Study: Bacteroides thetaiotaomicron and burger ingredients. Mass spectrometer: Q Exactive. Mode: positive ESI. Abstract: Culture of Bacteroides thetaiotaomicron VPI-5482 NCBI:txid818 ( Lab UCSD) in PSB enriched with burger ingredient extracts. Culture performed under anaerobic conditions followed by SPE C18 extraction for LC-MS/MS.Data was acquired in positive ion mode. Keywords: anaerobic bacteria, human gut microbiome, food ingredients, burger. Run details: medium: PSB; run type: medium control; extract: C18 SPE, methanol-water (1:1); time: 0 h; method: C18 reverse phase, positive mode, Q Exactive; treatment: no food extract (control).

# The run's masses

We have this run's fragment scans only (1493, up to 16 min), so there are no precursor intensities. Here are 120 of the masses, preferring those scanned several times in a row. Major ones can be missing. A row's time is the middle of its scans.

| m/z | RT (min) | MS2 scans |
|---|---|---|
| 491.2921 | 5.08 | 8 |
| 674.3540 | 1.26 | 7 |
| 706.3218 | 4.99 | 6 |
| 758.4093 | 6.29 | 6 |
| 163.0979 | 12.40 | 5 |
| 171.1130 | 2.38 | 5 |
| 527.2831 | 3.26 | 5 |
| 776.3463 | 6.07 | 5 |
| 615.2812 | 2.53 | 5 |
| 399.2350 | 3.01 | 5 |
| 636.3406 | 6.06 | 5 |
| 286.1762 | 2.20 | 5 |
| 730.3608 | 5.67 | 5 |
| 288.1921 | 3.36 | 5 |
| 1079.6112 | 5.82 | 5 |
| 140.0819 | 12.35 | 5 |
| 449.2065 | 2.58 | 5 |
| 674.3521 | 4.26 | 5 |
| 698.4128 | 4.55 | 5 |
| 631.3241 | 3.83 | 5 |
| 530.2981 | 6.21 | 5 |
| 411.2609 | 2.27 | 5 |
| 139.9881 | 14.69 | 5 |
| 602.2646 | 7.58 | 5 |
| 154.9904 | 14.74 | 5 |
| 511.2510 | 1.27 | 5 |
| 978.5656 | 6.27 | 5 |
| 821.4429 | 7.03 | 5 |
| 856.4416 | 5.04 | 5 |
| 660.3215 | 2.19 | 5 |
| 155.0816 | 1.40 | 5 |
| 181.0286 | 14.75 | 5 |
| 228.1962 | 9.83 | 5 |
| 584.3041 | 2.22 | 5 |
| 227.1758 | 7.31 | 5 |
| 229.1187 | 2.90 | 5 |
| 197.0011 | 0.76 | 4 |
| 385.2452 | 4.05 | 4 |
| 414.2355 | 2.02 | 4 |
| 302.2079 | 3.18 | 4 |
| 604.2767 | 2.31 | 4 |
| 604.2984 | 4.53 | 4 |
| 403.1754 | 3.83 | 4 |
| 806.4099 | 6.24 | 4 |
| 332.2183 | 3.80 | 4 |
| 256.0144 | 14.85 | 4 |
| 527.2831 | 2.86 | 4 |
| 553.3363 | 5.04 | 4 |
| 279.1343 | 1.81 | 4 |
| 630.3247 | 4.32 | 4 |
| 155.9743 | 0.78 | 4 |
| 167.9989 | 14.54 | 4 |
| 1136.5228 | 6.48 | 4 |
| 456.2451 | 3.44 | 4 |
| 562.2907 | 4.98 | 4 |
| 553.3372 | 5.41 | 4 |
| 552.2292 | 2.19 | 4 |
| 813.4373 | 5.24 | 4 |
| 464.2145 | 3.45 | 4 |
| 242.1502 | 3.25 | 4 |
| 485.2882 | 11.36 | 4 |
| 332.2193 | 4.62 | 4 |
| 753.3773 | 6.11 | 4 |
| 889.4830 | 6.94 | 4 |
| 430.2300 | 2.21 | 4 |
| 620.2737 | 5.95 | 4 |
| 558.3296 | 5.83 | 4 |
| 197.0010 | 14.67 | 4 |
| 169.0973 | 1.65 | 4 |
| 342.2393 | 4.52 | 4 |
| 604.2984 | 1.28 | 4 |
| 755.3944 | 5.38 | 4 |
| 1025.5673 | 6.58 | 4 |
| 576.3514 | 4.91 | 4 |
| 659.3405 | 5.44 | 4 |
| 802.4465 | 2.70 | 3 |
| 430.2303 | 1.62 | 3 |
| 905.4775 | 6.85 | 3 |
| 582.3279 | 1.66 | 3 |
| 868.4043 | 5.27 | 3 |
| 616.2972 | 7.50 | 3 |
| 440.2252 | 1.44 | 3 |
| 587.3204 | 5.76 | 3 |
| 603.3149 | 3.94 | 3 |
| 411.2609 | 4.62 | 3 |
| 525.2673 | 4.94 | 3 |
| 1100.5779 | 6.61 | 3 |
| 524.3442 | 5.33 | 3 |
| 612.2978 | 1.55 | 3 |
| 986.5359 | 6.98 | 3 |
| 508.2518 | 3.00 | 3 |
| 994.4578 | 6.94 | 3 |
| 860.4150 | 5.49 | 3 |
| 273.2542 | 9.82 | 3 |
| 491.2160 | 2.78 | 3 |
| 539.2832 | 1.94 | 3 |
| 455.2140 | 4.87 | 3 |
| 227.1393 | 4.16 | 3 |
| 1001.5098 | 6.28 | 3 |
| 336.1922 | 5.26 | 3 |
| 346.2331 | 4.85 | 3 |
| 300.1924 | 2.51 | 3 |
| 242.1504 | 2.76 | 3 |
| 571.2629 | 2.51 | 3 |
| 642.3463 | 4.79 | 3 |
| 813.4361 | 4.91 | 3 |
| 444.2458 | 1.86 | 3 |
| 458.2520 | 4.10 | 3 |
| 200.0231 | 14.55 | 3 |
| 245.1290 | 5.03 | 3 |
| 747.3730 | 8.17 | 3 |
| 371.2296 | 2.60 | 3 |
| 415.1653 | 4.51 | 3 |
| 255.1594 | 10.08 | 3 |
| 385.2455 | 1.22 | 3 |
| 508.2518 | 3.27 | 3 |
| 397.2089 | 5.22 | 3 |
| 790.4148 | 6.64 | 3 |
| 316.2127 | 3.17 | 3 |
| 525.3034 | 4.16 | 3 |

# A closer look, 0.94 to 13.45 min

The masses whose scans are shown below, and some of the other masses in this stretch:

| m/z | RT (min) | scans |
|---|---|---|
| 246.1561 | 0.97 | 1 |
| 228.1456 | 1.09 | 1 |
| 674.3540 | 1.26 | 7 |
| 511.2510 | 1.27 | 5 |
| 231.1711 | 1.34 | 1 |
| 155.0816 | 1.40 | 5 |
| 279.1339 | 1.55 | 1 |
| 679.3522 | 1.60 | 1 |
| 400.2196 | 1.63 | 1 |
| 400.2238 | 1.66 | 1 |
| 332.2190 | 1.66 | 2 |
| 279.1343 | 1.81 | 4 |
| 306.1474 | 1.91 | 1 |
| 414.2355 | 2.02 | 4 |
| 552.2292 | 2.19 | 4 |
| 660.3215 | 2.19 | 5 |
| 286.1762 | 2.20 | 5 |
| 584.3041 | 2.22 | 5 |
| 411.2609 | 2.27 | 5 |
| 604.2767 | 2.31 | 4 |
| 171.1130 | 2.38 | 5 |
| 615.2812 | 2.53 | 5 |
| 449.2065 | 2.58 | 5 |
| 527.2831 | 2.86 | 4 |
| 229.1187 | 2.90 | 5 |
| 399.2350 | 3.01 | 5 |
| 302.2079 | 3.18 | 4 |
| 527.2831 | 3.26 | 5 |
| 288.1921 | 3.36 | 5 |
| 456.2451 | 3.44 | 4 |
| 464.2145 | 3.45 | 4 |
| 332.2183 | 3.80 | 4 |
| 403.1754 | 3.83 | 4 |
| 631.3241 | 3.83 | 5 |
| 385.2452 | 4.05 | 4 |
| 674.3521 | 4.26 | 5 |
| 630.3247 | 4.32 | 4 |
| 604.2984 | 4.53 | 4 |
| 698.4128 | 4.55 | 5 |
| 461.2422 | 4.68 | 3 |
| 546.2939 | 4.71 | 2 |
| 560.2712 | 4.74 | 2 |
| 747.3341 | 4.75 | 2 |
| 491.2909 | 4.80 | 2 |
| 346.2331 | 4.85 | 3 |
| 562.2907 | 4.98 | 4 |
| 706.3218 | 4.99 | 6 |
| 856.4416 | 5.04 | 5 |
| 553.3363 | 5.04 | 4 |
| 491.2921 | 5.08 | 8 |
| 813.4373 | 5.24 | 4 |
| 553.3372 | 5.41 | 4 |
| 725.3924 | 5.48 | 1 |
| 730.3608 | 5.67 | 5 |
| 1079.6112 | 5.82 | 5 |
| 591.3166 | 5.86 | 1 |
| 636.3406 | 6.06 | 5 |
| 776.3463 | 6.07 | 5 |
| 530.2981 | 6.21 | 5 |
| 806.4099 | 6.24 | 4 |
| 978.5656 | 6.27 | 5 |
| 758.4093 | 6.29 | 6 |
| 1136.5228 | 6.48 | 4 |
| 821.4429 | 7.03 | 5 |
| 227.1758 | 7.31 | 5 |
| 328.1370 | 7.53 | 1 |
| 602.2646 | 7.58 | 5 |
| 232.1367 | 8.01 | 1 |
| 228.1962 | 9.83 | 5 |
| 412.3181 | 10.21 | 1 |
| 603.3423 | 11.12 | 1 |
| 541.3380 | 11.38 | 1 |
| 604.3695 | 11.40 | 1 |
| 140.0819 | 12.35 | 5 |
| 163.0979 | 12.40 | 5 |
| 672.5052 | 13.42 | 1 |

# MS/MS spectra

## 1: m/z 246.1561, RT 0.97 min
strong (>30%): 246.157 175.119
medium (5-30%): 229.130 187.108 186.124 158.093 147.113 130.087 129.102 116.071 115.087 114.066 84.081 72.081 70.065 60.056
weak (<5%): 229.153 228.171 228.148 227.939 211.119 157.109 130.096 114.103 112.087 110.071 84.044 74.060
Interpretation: Assigned product ions: 175.119 C6H15N4O2+, 129.102 C6H13N2O+, 70.065 C4H8N+. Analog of Valylarginine (CC(C)C(N)C(=O)NC(CCCN=C(N)N)C(=O)O); mass difference -28.0313, -C2H4. Formula C9H19N5O3, [M+H]+. Treat the relationship as a lead only.

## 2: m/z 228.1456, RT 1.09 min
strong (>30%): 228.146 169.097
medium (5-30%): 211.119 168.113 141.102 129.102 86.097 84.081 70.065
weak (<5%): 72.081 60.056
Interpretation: Assigned ions: 169.097 C8H13N2O2+, 129.102 C6H13N2O+. C9H18N5O2+; most likely C9H17N5O2 as [M+H]+. No structure assigned.
Chance of each structure for C9H17N5O2 [M+H]+:
CC1NC(=O)C(CCCNC(=N)N)NC1=O (in silico), p=0.13
none of these, p=0.87

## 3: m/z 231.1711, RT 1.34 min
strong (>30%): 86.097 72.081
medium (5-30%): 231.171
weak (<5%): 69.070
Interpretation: Assigned product ions: 86.097 C5H12N+, 72.081 C4H10N+. [M+H]+ of C11H22N2O3; a weak lead is H-Ile-Val-OH, CCC(C)C(N)C(=O)NC(C(=O)O)C(C)C or something close to it.

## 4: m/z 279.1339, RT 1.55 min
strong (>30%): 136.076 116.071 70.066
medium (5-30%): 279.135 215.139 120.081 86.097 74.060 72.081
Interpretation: Peaks explained: 136.076 C8H10NO+, 120.081 C8H10N+, 116.071 C5H10NO2+, 86.097 C5H12N+, 74.060 C3H8NO+, 70.066 C4H8N+. C14H19N2O4+; most likely C14H18N2O4 as [M+H]+. No structure assigned. Likely class: Carboxylic acids and derivatives.

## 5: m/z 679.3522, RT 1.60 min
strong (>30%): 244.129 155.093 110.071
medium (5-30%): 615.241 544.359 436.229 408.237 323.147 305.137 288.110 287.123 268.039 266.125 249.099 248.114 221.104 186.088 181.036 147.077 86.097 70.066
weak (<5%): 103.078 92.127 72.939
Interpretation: Fragment formulas: 266.125 C11H16N5O3+, 249.099 C11H13N4O3+, 244.129 C10H18N3O4+, 155.093 C6H11N4O+, 110.071 C5H8N3+, 70.066 C4H8N+. C29H47N10O9+; most likely C29H46N10O9 as [M+H]+. No structure assigned.

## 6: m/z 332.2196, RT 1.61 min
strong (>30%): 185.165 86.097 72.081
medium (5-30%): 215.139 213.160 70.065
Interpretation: Fragments: 215.139 C10H19N2O3+, 213.160 C11H21N2O2+, 185.165 C10H21N2O+, 86.097 C5H12N+, 72.081 C4H10N+, 70.065 C4H8N+. C15H30N3O5+; most likely C15H29N3O5 as [M+H]+. No structure assigned.
Chance of each structure for C15H29N3O5 [M+H]+:
Leu-Val-Thr, CC(C)CC(N)C(=O)NC(C(=O)NC(C(=O)O)C(C)O)C(C)C, p=0.09
Ile-Val-Thr, CCC(C)C(N)C(=O)NC(C(=O)NC(C(=O)O)C(C)O)C(C)C, p=0.03
none of these, p=0.88

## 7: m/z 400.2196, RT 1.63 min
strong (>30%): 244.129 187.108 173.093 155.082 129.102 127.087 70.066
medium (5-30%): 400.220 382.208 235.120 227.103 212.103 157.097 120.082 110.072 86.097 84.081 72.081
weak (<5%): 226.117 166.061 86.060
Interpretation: Assigned product ions: 244.129 C10H18N3O4+, 187.108 C8H15N2O3+, 70.066 C4H8N+. C17H30N5O6+; most likely C17H29N5O6 as [M+H]+. No structure assigned. Likely class: Polypeptides.

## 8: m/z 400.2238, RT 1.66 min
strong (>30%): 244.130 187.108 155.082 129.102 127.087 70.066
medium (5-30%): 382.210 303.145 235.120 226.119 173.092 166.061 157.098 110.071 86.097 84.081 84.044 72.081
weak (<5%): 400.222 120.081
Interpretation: Peaks explained: 244.130 C10H18N3O4+, 187.108 C8H15N2O3+, 155.082 C7H11N2O2+, 70.066 C4H8N+. Formula C22H29N3O4 ([M+H]+), rings plus double bonds: 10. No structure assigned.

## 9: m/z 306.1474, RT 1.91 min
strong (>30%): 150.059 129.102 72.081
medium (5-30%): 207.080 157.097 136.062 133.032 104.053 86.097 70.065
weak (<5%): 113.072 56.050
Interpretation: Assigned product ions: 157.097 C7H13N2O2+, 150.059 C5H12NO2S+, 133.032 C5H9O2S+, 129.102 C6H13N2O+, 104.053 C4H10NS+, 72.081 C4H10N+. C12H24N3O4S+; most likely C12H23N3O4S as [M+H]+. No structure assigned.
Chance of each structure for C12H23N3O4S [M+H]+:
Val-Gly-Met, CSCCC(NC(=O)CNC(=O)C(N)C(C)C)C(=O)O, p=0.23
Gly-Val-Met, CSCCC(NC(=O)C(NC(=O)CN)C(C)C)C(=O)O, p=0.10
none of these, p=0.67

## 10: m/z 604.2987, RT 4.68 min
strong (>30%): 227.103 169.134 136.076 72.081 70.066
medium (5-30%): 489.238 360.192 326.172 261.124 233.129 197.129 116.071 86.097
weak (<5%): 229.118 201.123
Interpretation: Assigned ions: 72.081 C4H10N+, 70.066 C4H8N+. [M+H]+ of C29H41N5O9; a weak lead is beta-casochemotide-1, CC(C)C(NC(=O)C1CCCN1C(=O)C(N)Cc1ccc(O)cc1)C(=O)NC(CCC(=O)O)C(=O)N1CCCC1C(=O)O or something close to it.
Chance of each structure for C29H41N5O9 [M+H]+:
beta-casochemotide-1, CC(C)C(NC(=O)C1CCCN1C(=O)C(N)Cc1ccc(O)cc1)C(=O)NC(CCC(=O)O)C(=O)N1CCCC1C(=O)O, p=0.50
none of these, p=0.50

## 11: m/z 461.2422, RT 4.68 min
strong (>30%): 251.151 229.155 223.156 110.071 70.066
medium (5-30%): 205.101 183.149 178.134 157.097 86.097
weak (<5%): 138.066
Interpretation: Ion formula C20H37N4O6S+; adduct and structure open. A better scan would help confirm this.

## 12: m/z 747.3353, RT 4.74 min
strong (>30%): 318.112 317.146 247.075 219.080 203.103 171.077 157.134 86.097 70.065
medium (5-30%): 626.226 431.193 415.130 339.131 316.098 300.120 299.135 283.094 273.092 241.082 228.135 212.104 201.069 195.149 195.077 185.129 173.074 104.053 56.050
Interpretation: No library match. Ranked ion formulas (unconfirmed): C37H51N2O14+ 0.19. Fragments with one fitting formula: 171.077 C7H11N2O3+, 157.134 C8H17N2O+, 86.097 C5H12N+, 70.065 C4H8N+, 56.050 C3H6N+. Possible markers: 86.097 (leucine or isoleucine immonium), 70.065 (proline immonium).

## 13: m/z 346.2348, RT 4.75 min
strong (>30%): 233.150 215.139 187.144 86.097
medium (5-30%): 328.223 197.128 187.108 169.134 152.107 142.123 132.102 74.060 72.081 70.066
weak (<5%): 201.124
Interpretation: Assigned ions: 187.144 C9H19N2O2+, 86.097 C5H12N+. C16H32N3O5+; most likely C16H31N3O5 as [M+H]+. No structure assigned.
Chance of each structure for C16H31N3O5 [M+H]+:
Thr-Ile-Ile, CCC(C)C(NC(=O)C(NC(=O)C(N)C(C)O)C(C)CC)C(=O)O, p=0.13
Thr-Ile-Leu, CCC(C)C(NC(=O)C(N)C(C)O)C(=O)NC(CC(C)C)C(=O)O, p=0.07
Thr-Leu-Ile, CCC(C)C(NC(=O)C(CC(C)C)NC(=O)C(N)C(C)O)C(=O)O, p=0.05
none of these, p=0.75

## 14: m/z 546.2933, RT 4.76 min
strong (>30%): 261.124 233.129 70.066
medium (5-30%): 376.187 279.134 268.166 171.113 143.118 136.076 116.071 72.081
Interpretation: Fragments: 376.187 C19H26N3O5+, 261.124 C14H17N2O3+, 233.129 C13H17N2O2+, 70.066 C4H8N+. [M+H]+ of C27H39N5O7; a weak lead is CC(N)C(=O)NC(C(=O)N1CCCC1C(=O)NC(Cc1ccc(O)cc1)C(=O)N1CCCC1C(=O)O)C(C)C or something close to it.

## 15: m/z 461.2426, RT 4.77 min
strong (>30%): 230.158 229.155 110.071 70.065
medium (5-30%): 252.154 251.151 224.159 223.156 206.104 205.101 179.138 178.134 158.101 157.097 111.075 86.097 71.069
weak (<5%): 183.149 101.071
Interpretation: Tentative composition C20H37N4O6S+. A better scan would help confirm this.

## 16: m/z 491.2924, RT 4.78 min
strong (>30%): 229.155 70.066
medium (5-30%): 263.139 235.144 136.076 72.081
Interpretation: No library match. Ranked ion formulas (unconfirmed): C30H39N2O4+ 0.23. Fragments with one fitting formula: 136.076 C8H10NO+, 72.081 C4H10N+, 70.066 C4H8N+. Possible markers: 70.066 (proline immonium).

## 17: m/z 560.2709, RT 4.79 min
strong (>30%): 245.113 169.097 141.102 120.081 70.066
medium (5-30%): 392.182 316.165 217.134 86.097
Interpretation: Peaks explained: 245.113 C10H17N2O5+, 70.066 C4H8N+. Likely CC(N)C(=O)N1CCCC1C(=O)NC(Cc1ccccc1)C(=O)N1CCCC1C(=O)NC(CCC(=O)O)C(=O)O or a close isomer (C27H37N5O8, [M+H]+). Likely class: Polypeptides.

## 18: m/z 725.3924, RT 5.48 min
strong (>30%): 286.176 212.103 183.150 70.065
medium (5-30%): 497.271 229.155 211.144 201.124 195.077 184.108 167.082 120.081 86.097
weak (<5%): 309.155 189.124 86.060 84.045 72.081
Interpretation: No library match. No formula scored well. Fragments with one fitting formula: 167.082 C8H11N2O2+, 120.081 C8H10N+, 86.097 C5H12N+, 70.065 C4H8N+. Possible markers: 86.097 (leucine or isoleucine immonium), 70.065 (proline immonium).

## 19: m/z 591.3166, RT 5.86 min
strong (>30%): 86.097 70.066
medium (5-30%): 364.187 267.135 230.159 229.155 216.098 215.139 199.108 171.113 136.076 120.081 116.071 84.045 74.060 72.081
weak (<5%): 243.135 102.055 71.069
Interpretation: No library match. No formula scored well. Fragments with one fitting formula: 116.071 C5H10NO2+, 86.097 C5H12N+, 74.060 C3H8NO+, 72.081 C4H10N+, 70.066 C4H8N+. Possible markers: 86.097 (leucine or isoleucine immonium), 70.066 (proline immonium).

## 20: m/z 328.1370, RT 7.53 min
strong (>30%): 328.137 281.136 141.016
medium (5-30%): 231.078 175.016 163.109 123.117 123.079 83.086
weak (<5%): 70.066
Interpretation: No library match. Ranked ion formulas (unconfirmed): C13H23NNaO7+ 0.59. The first would be C13H23NO7 as [M+Na]+. If C13H23NNaO7+: assigned product ions: 141.016 C4H6NaO4+, 123.117 C9H15+.

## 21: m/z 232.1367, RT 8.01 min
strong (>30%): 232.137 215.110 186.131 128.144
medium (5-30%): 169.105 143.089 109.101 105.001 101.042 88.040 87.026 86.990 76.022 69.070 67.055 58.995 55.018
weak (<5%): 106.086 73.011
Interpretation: Fragment formulas: 215.110 C11H19O2S+, 186.131 C10H20NS+, 128.144 C8H18N+, 109.101 C8H13+, 87.026 C4H7S+, 67.055 C5H7+. [M+H]+ of C11H21NO2S, probably 2-heptyl-1,3-thiazolidine-4-carboxylic acid, CCCCCCCC1NC(C(=O)O)CS1.
Chance of each structure for C11H21NO2S [M+H]+:
2-heptyl-1,3-thiazolidine-4-carboxylic acid, CCCCCCCC1NC(C(=O)O)CS1, p=0.71
2-heptan-3-yl-1,3-thiazolidine-4-carboxylic acid, CCCCC(CC)C1NC(C(=O)O)CS1, p=0.03
none of these, p=0.26

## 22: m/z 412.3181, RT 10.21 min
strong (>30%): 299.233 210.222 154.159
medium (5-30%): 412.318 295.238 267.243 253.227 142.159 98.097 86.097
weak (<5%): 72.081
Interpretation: Assigned ions: 299.233 C16H31N2O3+, 210.222 C14H28N+, 154.159 C10H20N+. Tentative composition C22H42N3O4+.

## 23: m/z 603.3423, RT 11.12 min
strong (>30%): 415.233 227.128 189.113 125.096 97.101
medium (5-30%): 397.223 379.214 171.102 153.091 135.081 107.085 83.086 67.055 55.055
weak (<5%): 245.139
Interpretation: Fragments: 227.128 C12H19O4+, 189.113 C9H17O4+, 125.096 C8H13O+, 97.101 C7H13+. Tentative composition C30H51O12+.

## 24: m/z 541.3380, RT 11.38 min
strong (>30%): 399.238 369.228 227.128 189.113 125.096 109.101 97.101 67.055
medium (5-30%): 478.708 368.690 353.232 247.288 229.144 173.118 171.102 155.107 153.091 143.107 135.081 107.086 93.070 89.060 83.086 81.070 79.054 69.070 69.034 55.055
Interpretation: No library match. Ranked ion formulas (unconfirmed): C29H49O9+ 0.80. Fragments with one fitting formula: 125.096 C8H13O+, 109.101 C8H13+, 97.101 C7H13+, 67.055 C5H7+, 55.055 C4H7+.

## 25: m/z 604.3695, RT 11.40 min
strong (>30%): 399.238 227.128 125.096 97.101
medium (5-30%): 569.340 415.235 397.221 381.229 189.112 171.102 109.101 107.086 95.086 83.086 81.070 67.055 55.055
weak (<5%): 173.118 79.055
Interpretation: Fragment formulas: 227.128 C12H19O4+, 125.096 C8H13O+. Tentative composition C30H54NO11+.

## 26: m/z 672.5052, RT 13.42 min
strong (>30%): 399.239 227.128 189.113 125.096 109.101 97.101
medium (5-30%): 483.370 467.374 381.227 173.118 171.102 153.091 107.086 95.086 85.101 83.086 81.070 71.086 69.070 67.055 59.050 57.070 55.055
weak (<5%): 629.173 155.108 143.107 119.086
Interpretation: Tentative composition C37H70NO9+.

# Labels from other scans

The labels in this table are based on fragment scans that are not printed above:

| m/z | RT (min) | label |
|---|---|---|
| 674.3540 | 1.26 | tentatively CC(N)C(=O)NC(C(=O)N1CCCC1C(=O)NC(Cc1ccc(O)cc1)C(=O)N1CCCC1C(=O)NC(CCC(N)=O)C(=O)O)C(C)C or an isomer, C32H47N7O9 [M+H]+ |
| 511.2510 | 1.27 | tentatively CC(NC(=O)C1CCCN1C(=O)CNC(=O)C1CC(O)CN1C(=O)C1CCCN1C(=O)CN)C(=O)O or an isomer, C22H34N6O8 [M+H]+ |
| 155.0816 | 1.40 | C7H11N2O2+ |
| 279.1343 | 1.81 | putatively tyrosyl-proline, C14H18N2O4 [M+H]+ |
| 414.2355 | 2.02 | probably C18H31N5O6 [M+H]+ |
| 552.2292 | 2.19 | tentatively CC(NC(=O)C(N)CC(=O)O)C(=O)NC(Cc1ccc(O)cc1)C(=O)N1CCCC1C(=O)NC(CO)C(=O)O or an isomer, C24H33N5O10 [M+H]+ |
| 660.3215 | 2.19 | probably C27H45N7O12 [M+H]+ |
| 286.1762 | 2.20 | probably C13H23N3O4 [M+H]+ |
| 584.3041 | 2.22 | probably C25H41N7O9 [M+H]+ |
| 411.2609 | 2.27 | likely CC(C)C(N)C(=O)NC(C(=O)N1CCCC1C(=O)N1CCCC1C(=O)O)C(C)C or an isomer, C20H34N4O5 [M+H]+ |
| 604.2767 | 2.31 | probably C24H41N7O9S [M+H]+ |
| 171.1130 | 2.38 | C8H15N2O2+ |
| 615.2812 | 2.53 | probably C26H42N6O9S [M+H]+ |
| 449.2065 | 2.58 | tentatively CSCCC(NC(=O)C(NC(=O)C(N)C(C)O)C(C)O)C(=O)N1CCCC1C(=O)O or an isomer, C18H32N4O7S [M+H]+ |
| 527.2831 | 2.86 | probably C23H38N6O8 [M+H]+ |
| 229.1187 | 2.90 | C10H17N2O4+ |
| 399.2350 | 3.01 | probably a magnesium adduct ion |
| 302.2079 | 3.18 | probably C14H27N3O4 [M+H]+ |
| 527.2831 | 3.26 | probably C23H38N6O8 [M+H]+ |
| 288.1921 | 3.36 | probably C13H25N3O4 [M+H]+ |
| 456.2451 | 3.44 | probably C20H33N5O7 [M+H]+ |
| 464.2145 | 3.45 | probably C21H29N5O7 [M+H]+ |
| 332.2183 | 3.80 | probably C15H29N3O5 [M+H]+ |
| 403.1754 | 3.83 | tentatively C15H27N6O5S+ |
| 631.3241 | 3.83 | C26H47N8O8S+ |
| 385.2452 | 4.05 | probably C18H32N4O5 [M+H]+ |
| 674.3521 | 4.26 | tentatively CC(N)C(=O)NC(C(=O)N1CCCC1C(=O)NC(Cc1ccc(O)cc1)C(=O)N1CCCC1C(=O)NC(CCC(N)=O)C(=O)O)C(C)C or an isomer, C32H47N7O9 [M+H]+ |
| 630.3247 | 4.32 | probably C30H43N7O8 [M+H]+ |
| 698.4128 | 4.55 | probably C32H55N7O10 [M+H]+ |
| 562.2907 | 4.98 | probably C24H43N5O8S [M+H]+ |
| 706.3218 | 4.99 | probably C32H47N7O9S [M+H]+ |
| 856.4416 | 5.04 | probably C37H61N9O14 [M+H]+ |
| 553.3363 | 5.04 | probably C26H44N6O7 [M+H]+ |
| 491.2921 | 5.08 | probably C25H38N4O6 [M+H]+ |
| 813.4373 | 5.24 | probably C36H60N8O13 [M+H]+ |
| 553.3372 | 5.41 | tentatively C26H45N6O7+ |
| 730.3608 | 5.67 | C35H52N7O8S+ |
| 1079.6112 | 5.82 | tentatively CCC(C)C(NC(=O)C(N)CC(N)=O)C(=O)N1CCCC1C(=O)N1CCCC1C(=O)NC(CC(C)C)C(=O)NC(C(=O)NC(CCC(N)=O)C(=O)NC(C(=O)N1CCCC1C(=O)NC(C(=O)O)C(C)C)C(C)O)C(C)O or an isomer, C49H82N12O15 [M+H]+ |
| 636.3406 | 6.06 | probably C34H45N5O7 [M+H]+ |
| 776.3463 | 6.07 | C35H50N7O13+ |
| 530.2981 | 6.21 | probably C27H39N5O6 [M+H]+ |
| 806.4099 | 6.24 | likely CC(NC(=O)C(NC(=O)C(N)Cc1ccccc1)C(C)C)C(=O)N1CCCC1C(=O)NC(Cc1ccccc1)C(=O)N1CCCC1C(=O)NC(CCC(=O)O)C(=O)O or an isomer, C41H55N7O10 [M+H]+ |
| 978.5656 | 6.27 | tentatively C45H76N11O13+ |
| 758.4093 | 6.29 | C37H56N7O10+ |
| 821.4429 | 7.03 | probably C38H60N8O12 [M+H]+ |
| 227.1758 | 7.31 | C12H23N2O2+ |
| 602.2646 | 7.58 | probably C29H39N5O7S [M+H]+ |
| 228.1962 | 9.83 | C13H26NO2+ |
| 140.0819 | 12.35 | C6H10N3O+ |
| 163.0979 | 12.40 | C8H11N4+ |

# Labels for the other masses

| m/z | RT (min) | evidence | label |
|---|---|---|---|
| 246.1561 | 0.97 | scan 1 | probably C9H19N5O3 [M+H]+ |
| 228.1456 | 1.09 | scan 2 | probably C9H17N5O2 [M+H]+ |
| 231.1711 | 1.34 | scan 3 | tentatively H-Ile-Val-OH or an isomer, C11H22N2O3 [M+H]+ |
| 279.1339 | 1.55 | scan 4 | probably C14H18N2O4 [M+H]+ |
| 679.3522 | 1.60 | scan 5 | probably C29H46N10O9 [M+H]+ |
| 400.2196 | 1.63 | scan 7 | probably C17H29N5O6 [M+H]+ |
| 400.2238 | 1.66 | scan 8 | probably C22H29N3O4 [M+H]+ |
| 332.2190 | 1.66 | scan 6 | probably C15H29N3O5 [M+H]+ |
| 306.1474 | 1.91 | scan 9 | probably C12H23N3O4S [M+H]+ |
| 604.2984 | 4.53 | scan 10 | tentatively beta-casochemotide-1 or an isomer, C29H41N5O9 [M+H]+ |
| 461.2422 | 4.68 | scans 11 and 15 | probably C20H37N4O6S+ |
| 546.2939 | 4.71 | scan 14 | tentatively CC(N)C(=O)NC(C(=O)N1CCCC1C(=O)NC(Cc1ccc(O)cc1)C(=O)N1CCCC1C(=O)O)C(C)C or an isomer, C27H39N5O7 [M+H]+ |
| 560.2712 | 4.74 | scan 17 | likely CC(N)C(=O)N1CCCC1C(=O)NC(Cc1ccccc1)C(=O)N1CCCC1C(=O)NC(CCC(=O)O)C(=O)O or an isomer, C27H37N5O8 [M+H]+ |
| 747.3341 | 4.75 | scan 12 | not assigned |
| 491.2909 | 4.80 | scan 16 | not assigned |
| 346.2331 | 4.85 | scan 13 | probably C16H31N3O5 [M+H]+ |
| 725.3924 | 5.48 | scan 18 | not assigned |
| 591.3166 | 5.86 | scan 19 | not assigned |
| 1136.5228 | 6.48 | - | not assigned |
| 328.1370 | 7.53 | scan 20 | not assigned |
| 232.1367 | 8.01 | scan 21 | likely 2-heptyl-1,3-thiazolidine-4-carboxylic acid, C11H21NO2S [M+H]+ |
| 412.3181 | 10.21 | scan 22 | tentatively C22H42N3O4+ |
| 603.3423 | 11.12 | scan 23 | tentatively C30H51O12+ |
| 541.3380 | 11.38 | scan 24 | not assigned |
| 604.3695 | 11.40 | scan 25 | tentatively C30H54NO11+ |
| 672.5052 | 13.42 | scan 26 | tentatively C37H70NO9+ |